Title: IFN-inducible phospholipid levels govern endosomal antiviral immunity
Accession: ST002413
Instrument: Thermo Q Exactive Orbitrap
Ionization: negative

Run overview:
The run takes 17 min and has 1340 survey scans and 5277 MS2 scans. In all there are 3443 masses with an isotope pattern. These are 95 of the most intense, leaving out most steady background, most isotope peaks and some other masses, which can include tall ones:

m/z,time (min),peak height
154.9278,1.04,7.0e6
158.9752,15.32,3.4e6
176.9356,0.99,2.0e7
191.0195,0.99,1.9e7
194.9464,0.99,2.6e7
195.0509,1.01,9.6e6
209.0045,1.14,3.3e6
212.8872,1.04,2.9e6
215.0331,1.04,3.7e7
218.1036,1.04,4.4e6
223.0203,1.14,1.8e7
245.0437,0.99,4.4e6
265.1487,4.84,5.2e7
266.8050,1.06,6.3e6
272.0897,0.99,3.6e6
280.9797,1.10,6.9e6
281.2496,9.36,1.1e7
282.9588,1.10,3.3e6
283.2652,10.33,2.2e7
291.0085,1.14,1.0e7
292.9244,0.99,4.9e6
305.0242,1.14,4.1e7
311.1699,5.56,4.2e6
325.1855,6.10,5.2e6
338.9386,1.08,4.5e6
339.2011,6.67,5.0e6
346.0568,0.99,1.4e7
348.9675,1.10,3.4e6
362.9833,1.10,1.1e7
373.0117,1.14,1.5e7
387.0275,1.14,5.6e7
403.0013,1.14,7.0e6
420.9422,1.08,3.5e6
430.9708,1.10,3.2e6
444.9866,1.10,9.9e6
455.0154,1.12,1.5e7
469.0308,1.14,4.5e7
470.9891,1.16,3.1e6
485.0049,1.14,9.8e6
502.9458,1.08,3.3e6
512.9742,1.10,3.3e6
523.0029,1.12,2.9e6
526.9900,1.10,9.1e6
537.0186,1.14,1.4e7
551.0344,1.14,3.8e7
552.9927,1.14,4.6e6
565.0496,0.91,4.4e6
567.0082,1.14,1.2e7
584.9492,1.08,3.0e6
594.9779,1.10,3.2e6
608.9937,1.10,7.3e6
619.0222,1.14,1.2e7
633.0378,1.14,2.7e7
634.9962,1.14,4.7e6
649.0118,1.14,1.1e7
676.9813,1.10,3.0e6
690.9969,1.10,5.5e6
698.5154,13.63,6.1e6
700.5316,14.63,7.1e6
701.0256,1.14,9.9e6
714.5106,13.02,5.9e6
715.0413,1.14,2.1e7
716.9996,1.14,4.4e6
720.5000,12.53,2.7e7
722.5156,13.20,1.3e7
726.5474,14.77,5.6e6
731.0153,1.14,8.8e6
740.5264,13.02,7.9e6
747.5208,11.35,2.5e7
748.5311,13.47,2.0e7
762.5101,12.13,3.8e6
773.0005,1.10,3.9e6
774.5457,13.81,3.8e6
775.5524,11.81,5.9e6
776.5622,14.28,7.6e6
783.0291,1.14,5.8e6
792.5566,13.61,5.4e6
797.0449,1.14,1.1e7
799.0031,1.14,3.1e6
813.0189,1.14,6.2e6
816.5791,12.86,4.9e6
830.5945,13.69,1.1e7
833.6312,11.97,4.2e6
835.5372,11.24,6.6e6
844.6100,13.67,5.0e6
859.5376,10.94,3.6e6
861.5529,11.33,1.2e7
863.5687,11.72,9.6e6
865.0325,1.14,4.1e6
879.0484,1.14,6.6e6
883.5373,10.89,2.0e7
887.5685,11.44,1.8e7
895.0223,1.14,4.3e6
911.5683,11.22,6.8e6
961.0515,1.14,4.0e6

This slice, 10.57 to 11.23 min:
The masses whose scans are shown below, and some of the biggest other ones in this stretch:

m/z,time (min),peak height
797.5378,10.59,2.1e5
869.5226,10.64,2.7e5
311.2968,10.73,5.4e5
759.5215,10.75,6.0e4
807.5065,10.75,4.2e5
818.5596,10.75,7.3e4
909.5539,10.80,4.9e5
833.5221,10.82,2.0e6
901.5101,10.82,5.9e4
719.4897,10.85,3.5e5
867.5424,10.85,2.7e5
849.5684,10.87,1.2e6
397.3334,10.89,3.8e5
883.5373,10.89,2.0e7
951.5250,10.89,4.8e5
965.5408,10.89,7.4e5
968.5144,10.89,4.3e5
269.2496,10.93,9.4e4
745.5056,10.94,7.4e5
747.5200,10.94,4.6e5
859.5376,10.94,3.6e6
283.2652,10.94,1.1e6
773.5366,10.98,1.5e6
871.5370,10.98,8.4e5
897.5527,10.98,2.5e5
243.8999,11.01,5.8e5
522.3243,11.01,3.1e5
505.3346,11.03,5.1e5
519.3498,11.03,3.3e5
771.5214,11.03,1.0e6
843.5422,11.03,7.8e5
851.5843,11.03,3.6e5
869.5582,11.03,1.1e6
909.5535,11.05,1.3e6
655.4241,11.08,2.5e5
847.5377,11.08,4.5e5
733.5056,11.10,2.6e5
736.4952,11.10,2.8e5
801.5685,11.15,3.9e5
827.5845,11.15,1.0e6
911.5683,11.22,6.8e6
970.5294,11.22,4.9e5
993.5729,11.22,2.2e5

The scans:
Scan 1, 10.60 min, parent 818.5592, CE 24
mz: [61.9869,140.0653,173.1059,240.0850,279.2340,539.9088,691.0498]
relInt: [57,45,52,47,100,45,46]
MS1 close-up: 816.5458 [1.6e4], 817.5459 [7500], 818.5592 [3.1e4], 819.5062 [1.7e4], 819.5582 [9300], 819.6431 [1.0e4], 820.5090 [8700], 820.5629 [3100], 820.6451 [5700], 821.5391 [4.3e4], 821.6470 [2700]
Ion formula probably C43H81NO11P-. A better scan would help confirm this.
Fragment ions: 279.2340: C18H31O2-

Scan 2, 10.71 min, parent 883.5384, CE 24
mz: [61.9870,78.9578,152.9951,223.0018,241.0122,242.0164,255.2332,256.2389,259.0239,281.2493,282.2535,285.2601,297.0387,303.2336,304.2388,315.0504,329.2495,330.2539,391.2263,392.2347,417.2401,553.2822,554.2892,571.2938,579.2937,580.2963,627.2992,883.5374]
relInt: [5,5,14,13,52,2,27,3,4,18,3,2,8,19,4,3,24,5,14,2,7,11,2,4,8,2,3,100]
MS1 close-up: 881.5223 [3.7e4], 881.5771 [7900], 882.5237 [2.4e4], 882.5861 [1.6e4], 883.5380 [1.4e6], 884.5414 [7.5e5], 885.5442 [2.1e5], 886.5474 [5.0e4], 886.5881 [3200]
Level 3: PI 38:5 | C47H81O13P | [M-H]-.
Fragment ions: 152.9951: C3H6O5P-; 223.0018: C6H8O7P-; 241.0122: C6H10O8P-; 255.2332: C16H31O2-; 259.0239: C6H12O9P-; 281.2493: C18H33O2-; 297.0387: C9H14O9P-; 303.2336: C20H31O2-; 329.2495: C22H33O2-; 391.2263: C19H36O6P-; 579.2937: C27H48O11P-; 883.5374: C47H80O13P- precursor

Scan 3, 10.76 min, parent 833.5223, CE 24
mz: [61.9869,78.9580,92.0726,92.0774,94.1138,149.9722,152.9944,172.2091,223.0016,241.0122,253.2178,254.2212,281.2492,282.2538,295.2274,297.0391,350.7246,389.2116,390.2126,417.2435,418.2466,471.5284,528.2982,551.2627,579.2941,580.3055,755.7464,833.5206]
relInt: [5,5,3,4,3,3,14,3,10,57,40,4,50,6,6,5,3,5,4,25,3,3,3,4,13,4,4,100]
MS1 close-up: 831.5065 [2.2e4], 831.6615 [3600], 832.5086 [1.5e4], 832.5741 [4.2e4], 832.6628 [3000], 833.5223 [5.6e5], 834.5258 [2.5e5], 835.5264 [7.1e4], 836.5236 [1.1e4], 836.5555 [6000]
The fragments point to phosphatidylinositol: PI 16:1_18:1, C43H79O13P, [M-H]-. Chain lengths come from the fragments; sn-positions and double-bond positions are open.
Fragment ions: 223.0016: C6H8O7P-; 241.0122: C6H10O8P-; 253.2178: C16H29O2-; 281.2492: C18H33O2-; 297.0391: C9H14O9P-; 389.2116: C19H34O6P-; 417.2435: C28H33O3-; 551.2627: C25H44O11P-; 579.2941: C27H48O11P-; 833.5206: C43H78O13P- precursor

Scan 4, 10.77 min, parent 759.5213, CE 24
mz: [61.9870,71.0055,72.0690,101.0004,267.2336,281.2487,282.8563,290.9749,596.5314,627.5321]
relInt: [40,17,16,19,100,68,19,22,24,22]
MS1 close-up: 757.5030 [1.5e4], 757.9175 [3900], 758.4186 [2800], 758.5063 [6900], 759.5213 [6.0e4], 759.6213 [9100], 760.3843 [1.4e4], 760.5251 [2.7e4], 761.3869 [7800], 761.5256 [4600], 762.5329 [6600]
Ion formula C41H76O10P-; adduct and structure open. Class: Glycerophospholipids.
Fragment ions: 101.0004: H6O4P-; 267.2336: C17H31O2-; 281.2487: C18H33O2-

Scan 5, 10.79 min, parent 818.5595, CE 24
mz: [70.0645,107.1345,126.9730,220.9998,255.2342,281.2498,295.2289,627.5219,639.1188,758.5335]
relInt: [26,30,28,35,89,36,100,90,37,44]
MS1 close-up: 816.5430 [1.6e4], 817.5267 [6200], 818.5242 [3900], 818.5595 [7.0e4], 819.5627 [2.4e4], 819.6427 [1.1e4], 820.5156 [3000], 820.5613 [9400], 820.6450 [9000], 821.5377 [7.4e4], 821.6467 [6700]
Ion formula probably C43H81NO11P-. Class: Glycerophospholipids.
Fragment ions: 255.2342: C16H31O2-; 281.2498: C18H33O2-; 295.2289: C18H31O3-; 627.5219: C37H71O7-; 758.5335: C41H77NO9P- (loss of C2H4O2)

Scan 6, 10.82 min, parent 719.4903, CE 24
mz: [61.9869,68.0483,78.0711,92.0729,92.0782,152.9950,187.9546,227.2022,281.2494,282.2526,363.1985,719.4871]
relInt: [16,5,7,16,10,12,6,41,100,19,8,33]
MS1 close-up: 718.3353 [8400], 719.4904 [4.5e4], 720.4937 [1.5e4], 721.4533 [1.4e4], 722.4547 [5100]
The fragments point to phosphatidylglycerol (or its isomer BMP): PG 14:0_18:1, C38H73O10P, [M-H]-.
Fragment ions: 227.2022: C14H27O2-; 281.2494: C18H33O2-; 719.4871: C38H72O10P- precursor

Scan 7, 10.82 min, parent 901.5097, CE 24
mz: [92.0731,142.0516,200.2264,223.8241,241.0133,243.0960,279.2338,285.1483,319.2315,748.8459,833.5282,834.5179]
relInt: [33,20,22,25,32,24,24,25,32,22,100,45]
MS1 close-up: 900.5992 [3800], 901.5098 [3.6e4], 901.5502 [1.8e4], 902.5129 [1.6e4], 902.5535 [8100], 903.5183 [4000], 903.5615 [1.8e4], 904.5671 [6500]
Elutes with scan 3, and together they fit one molecule, C43H79O13P, as [M-H]- there and [M-H+HCOONa]- here. So this ion is probably C44H79NaO15P-.

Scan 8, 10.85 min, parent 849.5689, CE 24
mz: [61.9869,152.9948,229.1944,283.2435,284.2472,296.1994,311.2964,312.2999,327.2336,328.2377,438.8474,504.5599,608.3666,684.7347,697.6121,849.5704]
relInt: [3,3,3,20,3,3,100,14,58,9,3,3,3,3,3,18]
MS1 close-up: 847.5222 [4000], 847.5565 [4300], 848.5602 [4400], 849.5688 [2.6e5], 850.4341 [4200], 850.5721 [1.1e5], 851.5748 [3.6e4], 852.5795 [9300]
phosphatidylglycerol (or its isomer BMP); PG 20:0_22:6; C48H83O10P; [M-H]-.
Fragment ions: 283.2435: C21H31-; 311.2964: C20H39O2-; 327.2336: C22H31O2-; 849.5704: C48H82O10P- precursor

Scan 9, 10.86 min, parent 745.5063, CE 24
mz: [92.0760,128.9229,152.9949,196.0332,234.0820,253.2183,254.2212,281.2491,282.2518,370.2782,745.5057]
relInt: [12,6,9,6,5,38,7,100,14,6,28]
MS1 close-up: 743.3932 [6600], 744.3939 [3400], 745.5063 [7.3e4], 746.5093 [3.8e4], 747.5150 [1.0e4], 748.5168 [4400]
[M-H]- of PG 16:1_18:1, C40H75O10P (rule-based lipid annotation). Chain lengths come from the fragments; sn-positions and double-bond positions are open.
Fragment ions: 253.2183: C16H29O2-; 281.2491: C18H33O2-; 745.5057: C40H74O10P- precursor

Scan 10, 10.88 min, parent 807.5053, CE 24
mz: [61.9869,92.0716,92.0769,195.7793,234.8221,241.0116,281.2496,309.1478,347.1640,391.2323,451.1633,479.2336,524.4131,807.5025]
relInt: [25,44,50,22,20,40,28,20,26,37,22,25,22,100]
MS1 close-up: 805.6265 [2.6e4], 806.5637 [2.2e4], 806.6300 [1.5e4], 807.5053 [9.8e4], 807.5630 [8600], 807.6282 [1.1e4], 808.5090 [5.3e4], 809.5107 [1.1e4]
Ion formula probably C41H76O13P-. A better scan would help confirm this.

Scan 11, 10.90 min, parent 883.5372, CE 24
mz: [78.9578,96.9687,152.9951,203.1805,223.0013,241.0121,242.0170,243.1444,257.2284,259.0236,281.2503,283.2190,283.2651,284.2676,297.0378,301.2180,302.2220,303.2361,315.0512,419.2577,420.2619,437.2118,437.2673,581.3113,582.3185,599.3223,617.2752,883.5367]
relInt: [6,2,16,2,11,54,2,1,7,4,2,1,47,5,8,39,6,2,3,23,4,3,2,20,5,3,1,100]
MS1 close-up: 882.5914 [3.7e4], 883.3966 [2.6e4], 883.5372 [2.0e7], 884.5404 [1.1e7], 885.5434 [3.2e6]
Fragments are those of a phosphatidylinositol. Mass fits PI 18:0_20:5, C47H81O13P, as [M-H]-.
Fragment ions: 223.0013: C6H8O7P-; 241.0121: C6H10O8P-; 257.2284: C19H29-; 259.0236: C6H12O9P-; 283.2651: C18H35O2-; 297.0378: C9H14O9P-; 301.2180: C20H29O2-; 315.0512: C16H11O7-; 419.2577: C21H40O6P-; 437.2118: C23H34O6P-; 581.3113: C27H50O11P-; 599.3223: C27H52O12P-; 883.5367: C47H80O13P- precursor

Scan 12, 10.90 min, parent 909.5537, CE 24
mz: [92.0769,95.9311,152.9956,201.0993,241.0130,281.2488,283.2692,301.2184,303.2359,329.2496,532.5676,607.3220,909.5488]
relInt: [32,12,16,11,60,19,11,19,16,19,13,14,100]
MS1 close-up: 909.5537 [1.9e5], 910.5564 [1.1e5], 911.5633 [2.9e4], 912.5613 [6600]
Lipid: PI 18:1_22:5 (C49H83O13P, [M-H]-).
Fragment ions: 152.9956: C3H6O5P-; 241.0130: C6H10O8P-; 281.2488: C18H33O2-; 301.2184: C20H29O2-; 329.2496: C22H33O2-; 909.5488: C49H82O13P- precursor

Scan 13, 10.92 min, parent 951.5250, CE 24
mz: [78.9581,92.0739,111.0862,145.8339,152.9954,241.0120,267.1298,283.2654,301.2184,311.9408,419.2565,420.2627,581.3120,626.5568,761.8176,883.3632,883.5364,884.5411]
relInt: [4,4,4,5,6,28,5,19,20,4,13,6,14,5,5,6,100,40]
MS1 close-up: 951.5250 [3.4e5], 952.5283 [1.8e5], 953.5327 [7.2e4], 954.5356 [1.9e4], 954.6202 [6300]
This mass peaks at the same time as that of scan 2, and together they fit one molecule, C47H81O13P, as [M-H]- there and [M-H+HCOONa]- here. [M-H+HCOONa]- of PI 38:5, C47H81O13P. Another ion of the same compound would help confirm this.
Fragment ions: 283.2654: C18H35O2-; 301.2184: C20H29O2-; 883.5364: C47H80O13P- (loss of CHNaO2)

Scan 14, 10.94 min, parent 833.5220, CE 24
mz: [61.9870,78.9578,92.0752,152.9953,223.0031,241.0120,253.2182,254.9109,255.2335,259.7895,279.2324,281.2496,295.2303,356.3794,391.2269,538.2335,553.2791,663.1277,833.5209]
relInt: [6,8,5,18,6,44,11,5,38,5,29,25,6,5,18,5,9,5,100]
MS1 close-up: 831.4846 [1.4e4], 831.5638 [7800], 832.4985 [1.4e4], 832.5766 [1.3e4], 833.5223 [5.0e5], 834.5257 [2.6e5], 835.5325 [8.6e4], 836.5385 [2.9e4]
Level 3: PI 34:2 | C43H79O13P | [M-H]-. Sum composition; the individual chains are not resolved.
Fragment ions: 152.9953: C3H6O5P-; 241.0120: C6H10O8P-; 253.2182: C16H29O2-; 255.2335: C16H31O2-; 281.2496: C18H33O2-; 391.2269: C19H36O6P-; 553.2791: C25H46O11P-; 833.5209: C43H78O13P- precursor

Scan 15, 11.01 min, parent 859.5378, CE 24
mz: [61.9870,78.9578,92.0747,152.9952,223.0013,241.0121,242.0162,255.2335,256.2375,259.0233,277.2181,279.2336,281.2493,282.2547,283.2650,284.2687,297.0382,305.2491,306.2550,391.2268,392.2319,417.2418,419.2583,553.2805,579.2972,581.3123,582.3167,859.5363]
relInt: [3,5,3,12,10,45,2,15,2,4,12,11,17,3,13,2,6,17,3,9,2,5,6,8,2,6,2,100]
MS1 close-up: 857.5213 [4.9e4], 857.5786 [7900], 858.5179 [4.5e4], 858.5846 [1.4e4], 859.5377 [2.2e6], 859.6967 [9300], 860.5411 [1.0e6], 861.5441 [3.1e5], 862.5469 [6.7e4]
Lipid: PI 36:3 (C45H81O13P, [M-H]-).
Fragment ions: 152.9952: C3H6O5P-; 223.0013: C6H8O7P-; 241.0121: C6H10O8P-; 255.2335: C16H31O2-; 259.0233: C6H12O9P-; 277.2181: C18H29O2-; 279.2336: C18H31O2-; 281.2493: C18H33O2-; 283.2650: C18H35O2-; 297.0382: C9H14O9P-; 305.2491: C20H33O2-; 391.2268: C19H36O6P-; 417.2418: C21H38O6P-; 419.2583: C21H40O6P-; 553.2805: C25H46O11P-; 581.3123: C27H50O11P-; 859.5363: C45H80O13P- precursor

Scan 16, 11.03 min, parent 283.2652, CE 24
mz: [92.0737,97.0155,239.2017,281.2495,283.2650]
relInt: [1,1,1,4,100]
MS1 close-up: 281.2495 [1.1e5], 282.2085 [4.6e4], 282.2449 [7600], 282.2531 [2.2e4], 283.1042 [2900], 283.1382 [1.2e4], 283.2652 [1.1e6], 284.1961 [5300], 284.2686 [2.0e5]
Ion formula C18H35O2-; adduct and structure open. May be an in-source fragment.

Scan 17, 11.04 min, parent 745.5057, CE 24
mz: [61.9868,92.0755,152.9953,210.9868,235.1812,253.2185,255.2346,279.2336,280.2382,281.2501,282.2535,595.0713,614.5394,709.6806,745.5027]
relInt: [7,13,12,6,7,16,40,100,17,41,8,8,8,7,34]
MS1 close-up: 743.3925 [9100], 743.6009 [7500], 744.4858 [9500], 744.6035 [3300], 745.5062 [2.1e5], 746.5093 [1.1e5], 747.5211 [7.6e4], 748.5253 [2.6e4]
PG 34:2, C40H75O10P, [M-H]-; phosphatidylglycerol (or its isomer BMP) by its class-specific fragments.
Fragment ions: 152.9953: C3H6O5P-; 253.2185: C16H29O2-; 279.2336: C18H31O2-; 281.2501: C18H33O2-; 745.5027: C40H74O10P- precursor

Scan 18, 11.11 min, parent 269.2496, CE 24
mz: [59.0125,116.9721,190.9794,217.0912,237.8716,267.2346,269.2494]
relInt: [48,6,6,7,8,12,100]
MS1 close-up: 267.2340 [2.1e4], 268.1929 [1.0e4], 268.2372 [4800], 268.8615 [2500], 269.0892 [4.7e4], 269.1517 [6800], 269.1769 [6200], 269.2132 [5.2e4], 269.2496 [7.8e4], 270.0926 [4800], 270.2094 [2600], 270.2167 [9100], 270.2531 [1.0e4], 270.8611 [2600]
Ion formula C17H33O2-; adduct and structure open. May be an in-source fragment. The spectrum may be mixed.

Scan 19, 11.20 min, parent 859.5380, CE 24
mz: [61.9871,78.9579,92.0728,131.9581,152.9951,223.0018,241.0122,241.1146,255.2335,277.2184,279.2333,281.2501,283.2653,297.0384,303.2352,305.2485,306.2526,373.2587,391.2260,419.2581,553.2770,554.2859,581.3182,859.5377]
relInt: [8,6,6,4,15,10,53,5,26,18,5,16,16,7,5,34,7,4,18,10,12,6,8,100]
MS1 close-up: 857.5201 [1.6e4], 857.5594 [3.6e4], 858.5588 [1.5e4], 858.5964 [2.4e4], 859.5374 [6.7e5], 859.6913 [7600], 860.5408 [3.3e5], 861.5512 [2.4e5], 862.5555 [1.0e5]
Level 3: PI 36:3 | C45H81O13P | [M-H]-.
Fragment ions: 223.0018: C6H8O7P-; 241.0122: C6H10O8P-; 255.2335: C16H31O2-; 277.2184: C18H29O2-; 279.2333: C18H31O2-; 281.2501: C18H33O2-; 283.2653: C18H35O2-; 297.0384: C9H14O9P-; 305.2485: C20H33O2-; 391.2260: C19H36O6P-; 419.2581: C21H40O6P-; 859.5377: C45H80O13P- precursor

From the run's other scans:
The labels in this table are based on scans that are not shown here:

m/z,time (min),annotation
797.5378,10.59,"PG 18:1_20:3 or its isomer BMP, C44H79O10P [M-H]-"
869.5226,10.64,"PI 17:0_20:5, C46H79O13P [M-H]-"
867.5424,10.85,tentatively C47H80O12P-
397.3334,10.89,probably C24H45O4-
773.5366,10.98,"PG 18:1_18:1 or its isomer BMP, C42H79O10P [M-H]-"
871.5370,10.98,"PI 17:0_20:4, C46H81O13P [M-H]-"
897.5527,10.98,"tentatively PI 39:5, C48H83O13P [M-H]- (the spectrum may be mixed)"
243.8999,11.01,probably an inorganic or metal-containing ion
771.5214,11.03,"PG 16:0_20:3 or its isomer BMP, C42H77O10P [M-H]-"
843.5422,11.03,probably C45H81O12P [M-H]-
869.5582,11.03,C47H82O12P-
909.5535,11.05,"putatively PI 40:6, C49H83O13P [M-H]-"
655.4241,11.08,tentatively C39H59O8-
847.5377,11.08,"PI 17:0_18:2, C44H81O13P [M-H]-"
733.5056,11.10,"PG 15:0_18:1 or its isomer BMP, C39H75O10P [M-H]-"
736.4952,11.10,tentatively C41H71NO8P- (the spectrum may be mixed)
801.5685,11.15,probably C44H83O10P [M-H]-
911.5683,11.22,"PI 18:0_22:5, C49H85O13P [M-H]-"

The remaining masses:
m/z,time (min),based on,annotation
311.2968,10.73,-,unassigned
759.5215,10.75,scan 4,C41H76O10P-
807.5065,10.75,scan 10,tentatively C41H76O13P-
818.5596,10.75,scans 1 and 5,tentatively C43H81NO11P-
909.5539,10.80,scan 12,"PI 18:1_22:5, C49H83O13P [M-H]-"
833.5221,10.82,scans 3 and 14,"PI 16:1_18:1, C43H79O13P [M-H]-"
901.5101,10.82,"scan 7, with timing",probably [M-H+HCOONa]- of the molecule that gives 833.5221 (PI 16:1_18:1)
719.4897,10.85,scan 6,"PG 14:0_18:1 or its isomer BMP, C38H73O10P [M-H]-"
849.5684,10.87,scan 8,"PG 20:0_22:6 or its isomer BMP, C48H83O10P [M-H]-"
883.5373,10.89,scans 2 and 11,"PI 38:5, C47H81O13P [M-H]-"
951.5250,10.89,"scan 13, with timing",probably [M-H+HCOONa]- of the molecule that gives 883.5373 (PI 38:5)
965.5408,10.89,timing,probably [M-H+CH3COONa]- of the molecule that gives 883.5373 (PI 38:5)
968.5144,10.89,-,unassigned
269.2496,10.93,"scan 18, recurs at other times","probably C17H33O2- (the spectrum may be mixed) (perhaps background, or a peak's tail)"
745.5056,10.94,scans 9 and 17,"PG 16:1_18:1 or its isomer BMP, C40H75O10P [M-H]-"
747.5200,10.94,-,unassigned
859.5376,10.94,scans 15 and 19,"PI 36:3, C45H81O13P [M-H]-"
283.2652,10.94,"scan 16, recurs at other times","probably C18H35O2- (perhaps background, or a peak's tail)"
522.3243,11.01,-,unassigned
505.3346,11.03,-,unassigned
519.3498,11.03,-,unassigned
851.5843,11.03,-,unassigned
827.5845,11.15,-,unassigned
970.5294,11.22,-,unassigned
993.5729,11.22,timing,probably [M-H+CH3COONa]- of the molecule that gives 911.5683 (PI 18:0_22:5)

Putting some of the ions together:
- At 10.82 min, 2 masses probably come from one molecule, PI 16:1_18:1 (C43H79O13P): 833.5221 [M-H]- and 901.5101 [M-H+HCOONa]-.
- At 10.89 min, 3 masses probably come from one molecule, PI 38:5 (C47H81O13P): 883.5373 [M-H]-, 951.5250 [M-H+HCOONa]- and 965.5408 [M-H+CH3COONa]-.
- At 11.22 min, 2 masses probably come from one molecule, PI 18:0_22:5 (C49H85O13P): 911.5683 [M-H]- and 993.5729 [M-H+CH3COONa]-.